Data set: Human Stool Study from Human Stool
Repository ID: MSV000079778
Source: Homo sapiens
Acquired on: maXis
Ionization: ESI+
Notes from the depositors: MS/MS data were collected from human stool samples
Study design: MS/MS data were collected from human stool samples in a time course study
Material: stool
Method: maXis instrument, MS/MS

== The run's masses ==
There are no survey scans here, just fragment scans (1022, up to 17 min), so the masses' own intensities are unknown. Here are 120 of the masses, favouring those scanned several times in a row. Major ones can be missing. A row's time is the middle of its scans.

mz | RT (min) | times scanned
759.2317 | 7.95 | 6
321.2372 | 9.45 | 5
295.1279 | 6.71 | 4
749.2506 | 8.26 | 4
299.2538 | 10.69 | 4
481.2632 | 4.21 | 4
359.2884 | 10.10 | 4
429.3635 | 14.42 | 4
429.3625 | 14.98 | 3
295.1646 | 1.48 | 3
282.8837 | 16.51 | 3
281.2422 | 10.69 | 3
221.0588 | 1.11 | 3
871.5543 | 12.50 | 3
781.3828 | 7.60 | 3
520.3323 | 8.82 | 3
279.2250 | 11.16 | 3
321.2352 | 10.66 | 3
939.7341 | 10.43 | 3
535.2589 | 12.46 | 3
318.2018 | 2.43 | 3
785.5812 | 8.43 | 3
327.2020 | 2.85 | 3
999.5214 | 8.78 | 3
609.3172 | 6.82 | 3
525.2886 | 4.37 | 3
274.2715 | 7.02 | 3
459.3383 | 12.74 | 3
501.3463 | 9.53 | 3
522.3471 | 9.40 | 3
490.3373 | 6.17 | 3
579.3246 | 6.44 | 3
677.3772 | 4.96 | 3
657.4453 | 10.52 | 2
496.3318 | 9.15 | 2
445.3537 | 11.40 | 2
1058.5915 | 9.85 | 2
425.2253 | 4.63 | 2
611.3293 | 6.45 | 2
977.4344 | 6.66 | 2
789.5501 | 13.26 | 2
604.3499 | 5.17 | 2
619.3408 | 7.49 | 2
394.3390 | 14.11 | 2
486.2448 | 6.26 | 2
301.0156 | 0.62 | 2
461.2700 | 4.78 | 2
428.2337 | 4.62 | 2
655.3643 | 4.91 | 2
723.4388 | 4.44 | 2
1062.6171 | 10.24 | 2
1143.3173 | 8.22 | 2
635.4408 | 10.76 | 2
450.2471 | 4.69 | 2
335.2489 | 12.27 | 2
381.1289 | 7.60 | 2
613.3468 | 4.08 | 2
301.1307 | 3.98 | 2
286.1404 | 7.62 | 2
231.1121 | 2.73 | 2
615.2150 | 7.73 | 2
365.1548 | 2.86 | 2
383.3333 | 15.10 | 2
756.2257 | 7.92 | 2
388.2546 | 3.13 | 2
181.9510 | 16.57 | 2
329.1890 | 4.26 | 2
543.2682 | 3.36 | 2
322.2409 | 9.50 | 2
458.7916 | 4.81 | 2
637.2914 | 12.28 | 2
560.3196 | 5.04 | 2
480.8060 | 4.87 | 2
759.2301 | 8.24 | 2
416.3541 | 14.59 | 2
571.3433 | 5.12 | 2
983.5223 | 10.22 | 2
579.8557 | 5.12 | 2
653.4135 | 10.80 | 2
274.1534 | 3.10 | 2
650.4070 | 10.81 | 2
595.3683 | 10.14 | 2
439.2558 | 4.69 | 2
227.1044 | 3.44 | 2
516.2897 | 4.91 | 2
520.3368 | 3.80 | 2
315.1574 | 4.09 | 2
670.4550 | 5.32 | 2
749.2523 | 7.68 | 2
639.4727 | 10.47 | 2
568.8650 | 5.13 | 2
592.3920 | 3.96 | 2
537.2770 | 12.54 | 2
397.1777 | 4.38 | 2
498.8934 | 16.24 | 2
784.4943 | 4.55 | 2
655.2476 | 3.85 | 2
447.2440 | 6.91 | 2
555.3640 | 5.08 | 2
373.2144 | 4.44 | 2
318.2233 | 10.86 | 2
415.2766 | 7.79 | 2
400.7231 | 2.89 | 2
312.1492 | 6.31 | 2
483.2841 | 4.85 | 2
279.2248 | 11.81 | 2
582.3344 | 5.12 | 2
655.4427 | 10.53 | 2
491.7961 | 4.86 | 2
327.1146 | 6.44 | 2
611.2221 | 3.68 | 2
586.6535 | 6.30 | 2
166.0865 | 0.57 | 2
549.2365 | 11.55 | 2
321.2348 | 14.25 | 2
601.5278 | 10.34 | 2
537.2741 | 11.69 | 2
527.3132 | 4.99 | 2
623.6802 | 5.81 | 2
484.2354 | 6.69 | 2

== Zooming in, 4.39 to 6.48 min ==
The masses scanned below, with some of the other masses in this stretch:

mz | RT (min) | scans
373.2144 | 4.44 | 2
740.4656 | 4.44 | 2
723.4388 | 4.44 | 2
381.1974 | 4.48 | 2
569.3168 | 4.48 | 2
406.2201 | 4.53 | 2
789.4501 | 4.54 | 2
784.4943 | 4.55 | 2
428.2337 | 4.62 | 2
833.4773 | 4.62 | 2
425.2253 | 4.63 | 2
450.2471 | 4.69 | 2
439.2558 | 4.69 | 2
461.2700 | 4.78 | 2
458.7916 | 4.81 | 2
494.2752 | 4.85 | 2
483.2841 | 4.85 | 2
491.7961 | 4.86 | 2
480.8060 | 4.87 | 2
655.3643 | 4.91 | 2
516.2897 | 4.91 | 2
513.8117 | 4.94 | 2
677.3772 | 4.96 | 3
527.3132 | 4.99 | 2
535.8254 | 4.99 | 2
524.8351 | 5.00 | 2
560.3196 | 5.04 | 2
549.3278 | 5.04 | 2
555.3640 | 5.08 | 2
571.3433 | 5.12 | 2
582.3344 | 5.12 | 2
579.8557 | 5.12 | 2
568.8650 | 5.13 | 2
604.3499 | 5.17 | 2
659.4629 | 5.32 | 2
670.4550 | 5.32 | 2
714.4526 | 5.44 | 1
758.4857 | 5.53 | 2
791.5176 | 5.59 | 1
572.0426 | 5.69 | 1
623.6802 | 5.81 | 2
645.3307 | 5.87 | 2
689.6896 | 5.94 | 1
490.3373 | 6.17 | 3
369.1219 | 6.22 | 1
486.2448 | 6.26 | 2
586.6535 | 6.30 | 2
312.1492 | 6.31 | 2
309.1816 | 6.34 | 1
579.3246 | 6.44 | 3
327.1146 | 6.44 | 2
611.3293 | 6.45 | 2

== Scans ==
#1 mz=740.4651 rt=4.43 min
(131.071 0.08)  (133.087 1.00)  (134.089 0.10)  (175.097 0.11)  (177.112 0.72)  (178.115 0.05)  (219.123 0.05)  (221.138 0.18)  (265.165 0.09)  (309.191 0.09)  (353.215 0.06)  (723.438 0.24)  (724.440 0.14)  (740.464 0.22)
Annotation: [M+NH4]+ of C32H66O17; best candidate, uncertain: HO-PEG16-OH, OCCOCCOCCOCCOCCOCCOCCOCCOCCOCCOCCOCCOCCOCCOCCOCCO. Confidence 0.67. Likely class: Organooxygen compounds.
Peaks: 131.071 C6H11O3+; 133.087 C6H13O3+; 175.097 C8H15O4+; 177.112 C8H17O4+; 219.123 C10H19O5+; 221.138 C10H21O5+; 265.165 C12H25O6+; 309.191 C14H29O7+; 723.438 C32H67O17+ (NH3 lost); 724.440 C31H66NO17+ (CH4 lost); 740.464 C32H70NO17+ (precursor)
Ranked candidates for C32H66O17 [M+NH4]+: HO-PEG16-OH, OCCOCCOCCOCCOCCOCCOCCOCCOCCOCCOCCOCCOCCOCCOCCOCCO (0.67); none of these (0.33)

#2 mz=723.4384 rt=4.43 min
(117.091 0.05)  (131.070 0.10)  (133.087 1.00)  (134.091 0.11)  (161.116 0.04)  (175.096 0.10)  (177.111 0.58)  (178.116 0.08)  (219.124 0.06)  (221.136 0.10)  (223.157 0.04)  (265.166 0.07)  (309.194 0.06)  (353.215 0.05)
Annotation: Appears at about the same time as scan 1, and the two masses fit one molecule, C32H66O17, as [M+NH4]+ there and [M+H]+ here. [M+H]+ of C32H66O17, probably HO-PEG16-OH, OCCOCCOCCOCCOCCOCCOCCOCCOCCOCCOCCOCCOCCOCCOCCOCCO. This scan alone may not settle the call. Confidence 0.73.
Peaks: 117.091 C6H13O2+; 131.070 C6H11O3+; 133.087 C6H13O3+ (piece *CCOCCOCCO); 161.116 C8H17O3+; 175.096 C8H15O4+; 177.111 C8H17O4+ (piece *CCOCCOCCOCCO); 219.124 C10H19O5+; 221.136 C10H21O5+ (piece *CCOCCOCCOCCOCCO); 223.157 C10H23O5+ (piece *CCOCCOCCOCCOCCO); 265.166 C12H25O6+ (piece *CCOCCOCCOCCOCCOCCO); 309.194 C14H29O7+ (piece *CCOCCOCCOCCOCCOCCOCCO)
Ranked candidates for C32H66O17 [M+H]+: HO-PEG16-OH, OCCOCCOCCOCCOCCOCCOCCOCCOCCOCCOCCOCCOCCOCCOCCOCCO (0.73); none of these (0.27)

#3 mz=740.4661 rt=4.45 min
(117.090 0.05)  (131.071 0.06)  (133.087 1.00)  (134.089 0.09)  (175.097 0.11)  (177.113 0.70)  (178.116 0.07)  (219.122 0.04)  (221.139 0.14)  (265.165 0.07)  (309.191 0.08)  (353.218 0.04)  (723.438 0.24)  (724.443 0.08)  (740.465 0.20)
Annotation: Comes out with scan 2, and together they fit one molecule, C32H66O17, as [M+H]+ there and [M+NH4]+ here. Likely HO-PEG16-OH, OCCOCCOCCOCCOCCOCCOCCOCCOCCOCCOCCOCCOCCOCCOCCOCCO or a close isomer (C32H66O17, [M+NH4]+). Confidence 0.74.
Peaks: 117.090 C6H13O2+; 131.071 C6H11O3+; 133.087 C6H13O3+; 175.097 C8H15O4+; 177.113 C8H17O4+; 219.122 C10H19O5+; 221.139 C10H21O5+; 265.165 C12H25O6+; 309.191 C14H29O7+; 353.218 C16H33O8+; 723.438 C32H67O17+ (NH3 lost); 740.465 C32H70NO17+ (precursor)
Ranked candidates for C32H66O17 [M+NH4]+: HO-PEG16-OH, OCCOCCOCCOCCOCCOCCOCCOCCOCCOCCOCCOCCOCCOCCOCCOCCO (0.40); none of these (0.60)

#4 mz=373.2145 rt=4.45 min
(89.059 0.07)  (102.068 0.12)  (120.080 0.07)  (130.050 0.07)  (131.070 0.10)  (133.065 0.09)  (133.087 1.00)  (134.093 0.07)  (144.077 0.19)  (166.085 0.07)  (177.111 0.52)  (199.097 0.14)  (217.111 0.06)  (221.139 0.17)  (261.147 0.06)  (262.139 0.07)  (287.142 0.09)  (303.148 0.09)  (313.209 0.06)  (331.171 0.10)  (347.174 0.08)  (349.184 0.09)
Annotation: Fragments with one fitting formula: 89.059 C4H9O2+. Tentative formulas, best first: C18H33N2O4S+, score 0.13.

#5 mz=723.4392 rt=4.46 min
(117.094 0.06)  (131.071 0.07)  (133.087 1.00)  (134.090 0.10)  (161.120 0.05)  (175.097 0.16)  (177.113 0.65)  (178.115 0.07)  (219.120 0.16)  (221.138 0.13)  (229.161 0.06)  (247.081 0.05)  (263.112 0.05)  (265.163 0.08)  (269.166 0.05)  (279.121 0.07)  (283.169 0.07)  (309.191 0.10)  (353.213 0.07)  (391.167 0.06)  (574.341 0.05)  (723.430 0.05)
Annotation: Comes out with scan 1, and the two masses fit one molecule, C32H66O17, as [M+NH4]+ there and [M+H]+ here. [M+H]+ of C32H66O17, probably HO-PEG16-OH, OCCOCCOCCOCCOCCOCCOCCOCCOCCOCCOCCOCCOCCOCCOCCOCCO. Confidence 0.85. Likely class: Organooxygen compounds.
Peaks: 131.071 C6H11O3+; 133.087 C6H13O3+ (piece *CCOCCOCCO); 175.097 C8H15O4+; 177.113 C8H17O4+ (piece *CCOCCOCCOCCO); 221.138 C10H21O5+ (piece *CCOCCOCCOCCOCCO); 229.161 C16H21O+; 247.081 C10H15O7+; 263.112 C11H19O7+; 265.163 C12H25O6+ (piece *CCOCCOCCOCCOCCOCCO); 279.121 C15H19O5+; 283.169 C19H23O2+; 309.191 C14H29O7+ (piece *CCOCCOCCOCCOCCOCCOCCO); 723.430 C32H67O17+ (precursor)
Ranked candidates for C32H66O17 [M+H]+: HO-PEG16-OH, OCCOCCOCCOCCOCCOCCOCCOCCOCCOCCOCCOCCOCCOCCOCCOCCO (0.85); none of these (0.15)

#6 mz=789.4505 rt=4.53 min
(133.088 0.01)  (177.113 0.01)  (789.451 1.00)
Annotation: [M+Na]+ of C34H70O18; a weak lead is HO-PEG17-OH, OCCOCCOCCOCCOCCOCCOCCOCCOCCOCCOCCOCCOCCOCCOCCOCCOCCO or something close to it. This ion alone may not settle the call. Confidence 0.64.
Peaks: 133.088 C6H13O3+; 177.113 C8H17O4+; 789.451 C34H70NaO18+ (precursor)

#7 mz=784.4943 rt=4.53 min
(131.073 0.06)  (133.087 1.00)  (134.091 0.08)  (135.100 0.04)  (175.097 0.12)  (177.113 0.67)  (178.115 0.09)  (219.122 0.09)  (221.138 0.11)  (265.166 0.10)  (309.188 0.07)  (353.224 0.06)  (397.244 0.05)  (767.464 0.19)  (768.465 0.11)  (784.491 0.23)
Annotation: Comes out with scan 6, and the two masses fit one molecule, C34H70O18, as [M+Na]+ there and [M+NH4]+ here. Likely HO-PEG17-OH, OCCOCCOCCOCCOCCOCCOCCOCCOCCOCCOCCOCCOCCOCCOCCOCCOCCO or a close isomer (C34H70O18, [M+NH4]+). Confidence 0.73. Likely class: Organooxygen compounds.
Peaks: 133.087 C6H13O3+; 135.100 C6H15O3+; 175.097 C8H15O4+; 177.113 C8H17O4+; 219.122 C10H19O5+; 221.138 C10H21O5+; 265.166 C12H25O6+; 353.224 C27H29+; 397.244 C18H37O9+; 767.464 C34H71O18+ (NH3 lost); 768.465 C33H70NO18+ (CH4 lost); 784.491 C34H74NO18+ (precursor)
Ranked candidates for C34H70O18 [M+NH4]+: HO-PEG17-OH, OCCOCCOCCOCCOCCOCCOCCOCCOCCOCCOCCOCCOCCOCCOCCOCCOCCO (0.35); none of these (0.65)

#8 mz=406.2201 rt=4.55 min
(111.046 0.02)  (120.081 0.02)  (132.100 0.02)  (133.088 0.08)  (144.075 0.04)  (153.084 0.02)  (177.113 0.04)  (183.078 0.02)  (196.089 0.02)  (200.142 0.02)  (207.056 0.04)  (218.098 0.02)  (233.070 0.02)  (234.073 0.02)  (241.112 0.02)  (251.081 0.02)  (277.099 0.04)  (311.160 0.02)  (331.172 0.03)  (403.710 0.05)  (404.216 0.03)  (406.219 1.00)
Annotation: Fragments with one fitting formula: 111.046 C6H7O2+.

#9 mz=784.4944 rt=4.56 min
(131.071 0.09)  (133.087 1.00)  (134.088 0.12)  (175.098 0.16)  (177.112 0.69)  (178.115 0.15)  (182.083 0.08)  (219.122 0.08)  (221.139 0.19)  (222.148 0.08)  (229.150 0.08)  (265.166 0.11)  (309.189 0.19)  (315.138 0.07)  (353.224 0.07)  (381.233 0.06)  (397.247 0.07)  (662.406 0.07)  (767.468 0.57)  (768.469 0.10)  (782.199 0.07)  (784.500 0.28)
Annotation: Elutes with scan 6, and together they fit one molecule, C34H70O18, as [M+Na]+ there and [M+NH4]+ here. Likely HO-PEG17-OH, OCCOCCOCCOCCOCCOCCOCCOCCOCCOCCOCCOCCOCCOCCOCCOCCOCCO or a close isomer (C34H70O18, [M+NH4]+). Confidence 0.72. Likely class: Organooxygen compounds.
Peaks: 131.071 C6H11O3+; 133.087 C6H13O3+; 175.098 C8H15O4+; 177.112 C8H17O4+; 182.083 C9H12NO3+; 219.122 C10H19O5+; 221.139 C10H21O5+; 222.148 C13H20NO2+; 265.166 C12H25O6+; 309.189 C14H29O7+; 315.138 C22H19O2+; 353.224 C27H29+; 767.468 C34H71O18+ (NH3 lost); 784.500 C34H74NO18+ (precursor)
Ranked candidates for C34H70O18 [M+NH4]+: HO-PEG17-OH, OCCOCCOCCOCCOCCOCCOCCOCCOCCOCCOCCOCCOCCOCCOCCOCCOCCO (0.34); none of these (0.66)

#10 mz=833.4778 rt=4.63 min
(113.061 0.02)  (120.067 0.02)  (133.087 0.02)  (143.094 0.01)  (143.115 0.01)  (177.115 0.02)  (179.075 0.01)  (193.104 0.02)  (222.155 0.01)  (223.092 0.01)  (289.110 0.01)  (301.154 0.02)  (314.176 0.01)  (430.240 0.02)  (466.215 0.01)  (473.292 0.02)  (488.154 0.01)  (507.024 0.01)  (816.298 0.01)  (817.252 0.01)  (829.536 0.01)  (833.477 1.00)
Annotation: Tentative composition C36H74NaO19+. This ion alone may not settle the call.

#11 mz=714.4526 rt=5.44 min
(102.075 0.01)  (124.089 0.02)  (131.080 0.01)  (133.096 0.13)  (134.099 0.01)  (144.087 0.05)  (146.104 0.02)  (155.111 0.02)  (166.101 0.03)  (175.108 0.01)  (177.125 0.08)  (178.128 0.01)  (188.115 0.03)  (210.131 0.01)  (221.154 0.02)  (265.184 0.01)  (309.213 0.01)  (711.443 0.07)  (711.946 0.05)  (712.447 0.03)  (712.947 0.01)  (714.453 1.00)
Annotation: Fragments with one fitting formula: 133.096 C5H13N2O2+, 131.080 C5H11N2O2+.

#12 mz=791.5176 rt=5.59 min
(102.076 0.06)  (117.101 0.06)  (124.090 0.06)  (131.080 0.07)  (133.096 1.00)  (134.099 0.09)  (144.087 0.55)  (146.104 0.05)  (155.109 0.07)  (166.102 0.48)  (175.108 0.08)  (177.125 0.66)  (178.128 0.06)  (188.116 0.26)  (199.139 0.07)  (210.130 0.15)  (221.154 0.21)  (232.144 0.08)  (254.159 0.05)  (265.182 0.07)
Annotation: Fragments with one fitting formula: 133.096 C5H13N2O2+, 131.080 C5H11N2O2+, 117.101 C5H13N2O+.

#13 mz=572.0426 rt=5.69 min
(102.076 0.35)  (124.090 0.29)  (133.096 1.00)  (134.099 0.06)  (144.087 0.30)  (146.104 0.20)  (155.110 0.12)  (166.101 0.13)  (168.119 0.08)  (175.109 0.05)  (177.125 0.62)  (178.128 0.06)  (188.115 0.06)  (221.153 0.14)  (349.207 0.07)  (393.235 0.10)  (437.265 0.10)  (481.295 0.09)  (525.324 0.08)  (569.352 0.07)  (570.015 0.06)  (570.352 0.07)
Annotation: Fragments with one fitting formula: 133.096 C5H13N2O2+. Tentative formulas, best first: C21H16BrFN9O5+, score 0.90. Top candidate: [M+H]+ of C21H15BrFN9O5.

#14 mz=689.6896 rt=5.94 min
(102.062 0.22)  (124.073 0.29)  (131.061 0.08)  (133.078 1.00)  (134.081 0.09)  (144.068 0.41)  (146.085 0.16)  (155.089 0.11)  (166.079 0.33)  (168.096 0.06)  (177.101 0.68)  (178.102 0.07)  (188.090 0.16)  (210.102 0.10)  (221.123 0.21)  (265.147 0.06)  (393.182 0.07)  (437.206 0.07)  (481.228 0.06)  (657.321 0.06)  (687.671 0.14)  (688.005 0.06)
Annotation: Tentative formulas, best first: C45H89N2O2+, score 0.50.

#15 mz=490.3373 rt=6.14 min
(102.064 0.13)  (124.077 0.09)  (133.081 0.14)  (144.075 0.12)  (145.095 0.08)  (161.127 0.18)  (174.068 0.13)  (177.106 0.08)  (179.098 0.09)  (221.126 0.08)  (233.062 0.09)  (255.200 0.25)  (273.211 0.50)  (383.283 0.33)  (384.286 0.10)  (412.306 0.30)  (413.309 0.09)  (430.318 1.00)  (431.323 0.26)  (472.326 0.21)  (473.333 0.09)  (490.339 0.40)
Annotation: Mass differences fit H2O to 472.326, C2H4O2 to 430.318.

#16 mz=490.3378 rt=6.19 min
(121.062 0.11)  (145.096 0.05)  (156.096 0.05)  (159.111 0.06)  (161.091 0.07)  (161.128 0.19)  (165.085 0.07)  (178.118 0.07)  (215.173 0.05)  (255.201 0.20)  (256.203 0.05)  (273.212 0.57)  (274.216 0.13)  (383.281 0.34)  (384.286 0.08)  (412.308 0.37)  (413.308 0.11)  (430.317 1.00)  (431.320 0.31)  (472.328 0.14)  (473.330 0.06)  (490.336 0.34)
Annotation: Mass differences fit H2O to 472.328, C2H4O2 to 430.317.

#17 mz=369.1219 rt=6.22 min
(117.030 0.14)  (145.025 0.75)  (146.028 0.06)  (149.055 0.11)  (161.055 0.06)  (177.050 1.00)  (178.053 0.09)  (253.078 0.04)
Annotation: Tentative formulas, best first: C15H21N4O5S+, score 0.16.

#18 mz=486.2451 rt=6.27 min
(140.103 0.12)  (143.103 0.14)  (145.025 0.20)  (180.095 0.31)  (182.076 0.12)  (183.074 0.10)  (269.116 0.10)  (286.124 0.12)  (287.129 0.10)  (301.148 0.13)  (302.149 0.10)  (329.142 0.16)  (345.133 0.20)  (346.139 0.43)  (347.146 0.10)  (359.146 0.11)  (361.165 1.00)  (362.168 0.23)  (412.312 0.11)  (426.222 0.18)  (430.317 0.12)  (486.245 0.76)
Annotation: Mass differences fit C2H4O2 to 426.222.

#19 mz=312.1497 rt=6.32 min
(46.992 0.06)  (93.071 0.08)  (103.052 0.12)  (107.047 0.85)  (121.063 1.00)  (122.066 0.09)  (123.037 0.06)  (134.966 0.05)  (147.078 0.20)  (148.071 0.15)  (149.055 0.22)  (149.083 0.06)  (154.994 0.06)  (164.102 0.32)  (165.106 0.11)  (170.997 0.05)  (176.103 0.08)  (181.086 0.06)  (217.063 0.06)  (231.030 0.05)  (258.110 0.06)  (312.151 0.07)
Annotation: Fragments with one fitting formula: 93.071 C7H9+.

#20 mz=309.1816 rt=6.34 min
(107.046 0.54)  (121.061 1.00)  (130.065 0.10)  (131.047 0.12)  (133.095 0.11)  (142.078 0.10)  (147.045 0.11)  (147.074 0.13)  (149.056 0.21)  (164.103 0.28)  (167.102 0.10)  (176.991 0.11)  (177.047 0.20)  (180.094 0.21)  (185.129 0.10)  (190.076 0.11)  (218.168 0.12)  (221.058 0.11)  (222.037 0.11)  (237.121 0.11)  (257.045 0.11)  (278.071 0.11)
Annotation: Tentative formulas, best first: C16H25N2O4+, score 0.19.

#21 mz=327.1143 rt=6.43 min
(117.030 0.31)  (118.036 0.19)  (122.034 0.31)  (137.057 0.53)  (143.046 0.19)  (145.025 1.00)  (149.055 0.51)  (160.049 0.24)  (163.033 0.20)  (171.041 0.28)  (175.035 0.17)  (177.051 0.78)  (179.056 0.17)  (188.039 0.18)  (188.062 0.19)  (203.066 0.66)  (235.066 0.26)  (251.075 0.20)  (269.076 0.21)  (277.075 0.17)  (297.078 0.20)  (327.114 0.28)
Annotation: No confident match or formula.

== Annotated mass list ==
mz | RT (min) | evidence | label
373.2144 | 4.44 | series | likely a PEG-type polymer or detergent, in a series 44.026 Da apart in neutral mass
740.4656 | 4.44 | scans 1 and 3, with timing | probably [M+NH4]+ of the molecule that gives 723.4388 (likely HO-PEG16-OH), usually a lab contaminant
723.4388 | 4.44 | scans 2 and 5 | likely HO-PEG16-OH, C32H66O17 [M+H]+, usually a lab contaminant
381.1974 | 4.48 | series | likely a PEG-type polymer or detergent, in a series 44.026 Da apart in neutral mass
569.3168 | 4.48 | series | likely a PEG-type polymer or detergent, in a series 44.026 Da apart in neutral mass
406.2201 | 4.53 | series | likely a PEG-type polymer or detergent, in a series 44.026 Da apart in neutral mass
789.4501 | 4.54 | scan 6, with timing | probably [M+Na]+ of the molecule that gives 784.4943 (likely HO-PEG17-OH or an isomer), usually a lab contaminant
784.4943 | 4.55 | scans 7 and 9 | likely HO-PEG17-OH or an isomer, C34H70O18 [M+NH4]+, usually a lab contaminant
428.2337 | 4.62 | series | likely a PEG-type polymer or detergent, in a series 44.026 Da apart in neutral mass
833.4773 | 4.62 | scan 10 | tentatively C36H74NaO19+
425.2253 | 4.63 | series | likely a PEG-type polymer or detergent, in a series 44.026 Da apart in neutral mass
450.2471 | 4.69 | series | likely a PEG-type polymer or detergent, in a series 44.026 Da apart in neutral mass
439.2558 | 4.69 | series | likely a PEG-type polymer or detergent, in a series 44.026 Da apart in neutral mass
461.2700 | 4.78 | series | likely a PEG-type polymer or detergent, in a series 44.026 Da apart in neutral mass
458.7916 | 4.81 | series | likely a PEG-type polymer or detergent, in a series 44.026 Da apart in neutral mass
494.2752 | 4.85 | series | likely a PEG-type polymer or detergent, in a series 44.026 Da apart in neutral mass
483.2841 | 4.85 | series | likely a PEG-type polymer or detergent, in a series 44.026 Da apart in neutral mass
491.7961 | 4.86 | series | likely a PEG-type polymer or detergent, in a series 44.026 Da apart in neutral mass
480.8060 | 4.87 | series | likely a PEG-type polymer or detergent, in a series 44.026 Da apart in neutral mass
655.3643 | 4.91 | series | likely a PEG-type polymer or detergent, in a series 44.026 Da apart in neutral mass
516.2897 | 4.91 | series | likely a PEG-type polymer or detergent, in a series 44.026 Da apart in neutral mass
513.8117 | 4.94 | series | likely a PEG-type polymer or detergent, in a series 44.026 Da apart in neutral mass
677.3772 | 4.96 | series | likely a PEG-type polymer or detergent, in a series 44.026 Da apart in neutral mass
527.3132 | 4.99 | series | likely a PEG-type polymer or detergent, in a series 44.026 Da apart in neutral mass
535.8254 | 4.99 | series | likely a PEG-type polymer or detergent, in a series 44.026 Da apart in neutral mass
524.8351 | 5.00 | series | likely a PEG-type polymer or detergent, in a series 44.026 Da apart in neutral mass
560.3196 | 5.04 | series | likely a PEG-type polymer or detergent, in a series 44.026 Da apart in neutral mass
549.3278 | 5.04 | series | likely a PEG-type polymer or detergent, in a series 44.026 Da apart in neutral mass
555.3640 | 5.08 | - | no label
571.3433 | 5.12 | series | likely a PEG-type polymer or detergent, in a series 44.026 Da apart in neutral mass
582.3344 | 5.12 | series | likely a PEG-type polymer or detergent, in a series 44.026 Da apart in neutral mass
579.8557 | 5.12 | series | likely a PEG-type polymer or detergent, in a series 44.026 Da apart in neutral mass
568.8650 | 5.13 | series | likely a PEG-type polymer or detergent, in a series 44.026 Da apart in neutral mass
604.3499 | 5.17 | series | likely a PEG-type polymer or detergent, in a series 44.026 Da apart in neutral mass
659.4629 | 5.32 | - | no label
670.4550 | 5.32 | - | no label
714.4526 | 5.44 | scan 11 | no label
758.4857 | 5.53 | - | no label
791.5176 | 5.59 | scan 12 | no label
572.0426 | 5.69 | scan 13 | no label
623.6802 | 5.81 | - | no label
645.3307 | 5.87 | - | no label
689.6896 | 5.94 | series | likely a PEG-type polymer or detergent, in a series 44.026 Da apart in neutral mass
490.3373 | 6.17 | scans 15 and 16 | no label
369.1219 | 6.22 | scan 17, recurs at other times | no label (perhaps background, or a peak's tail)
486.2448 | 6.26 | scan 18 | no label
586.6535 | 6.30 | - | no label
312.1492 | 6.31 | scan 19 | no label
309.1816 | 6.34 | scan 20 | no label
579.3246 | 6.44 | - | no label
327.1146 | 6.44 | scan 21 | no label
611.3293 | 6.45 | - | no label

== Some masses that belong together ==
- At 4.44 min, 2 masses probably come from one molecule, likely HO-PEG16-OH (C32H66O17), usually a lab contaminant: 723.4388 [M+H]+ and 740.4656 [M+NH4]+.
- At 4.55 min, 2 masses probably come from one molecule, likely HO-PEG17-OH or an isomer (C34H70O18), usually a lab contaminant: 784.4943 [M+NH4]+ and 789.4501 [M+Na]+.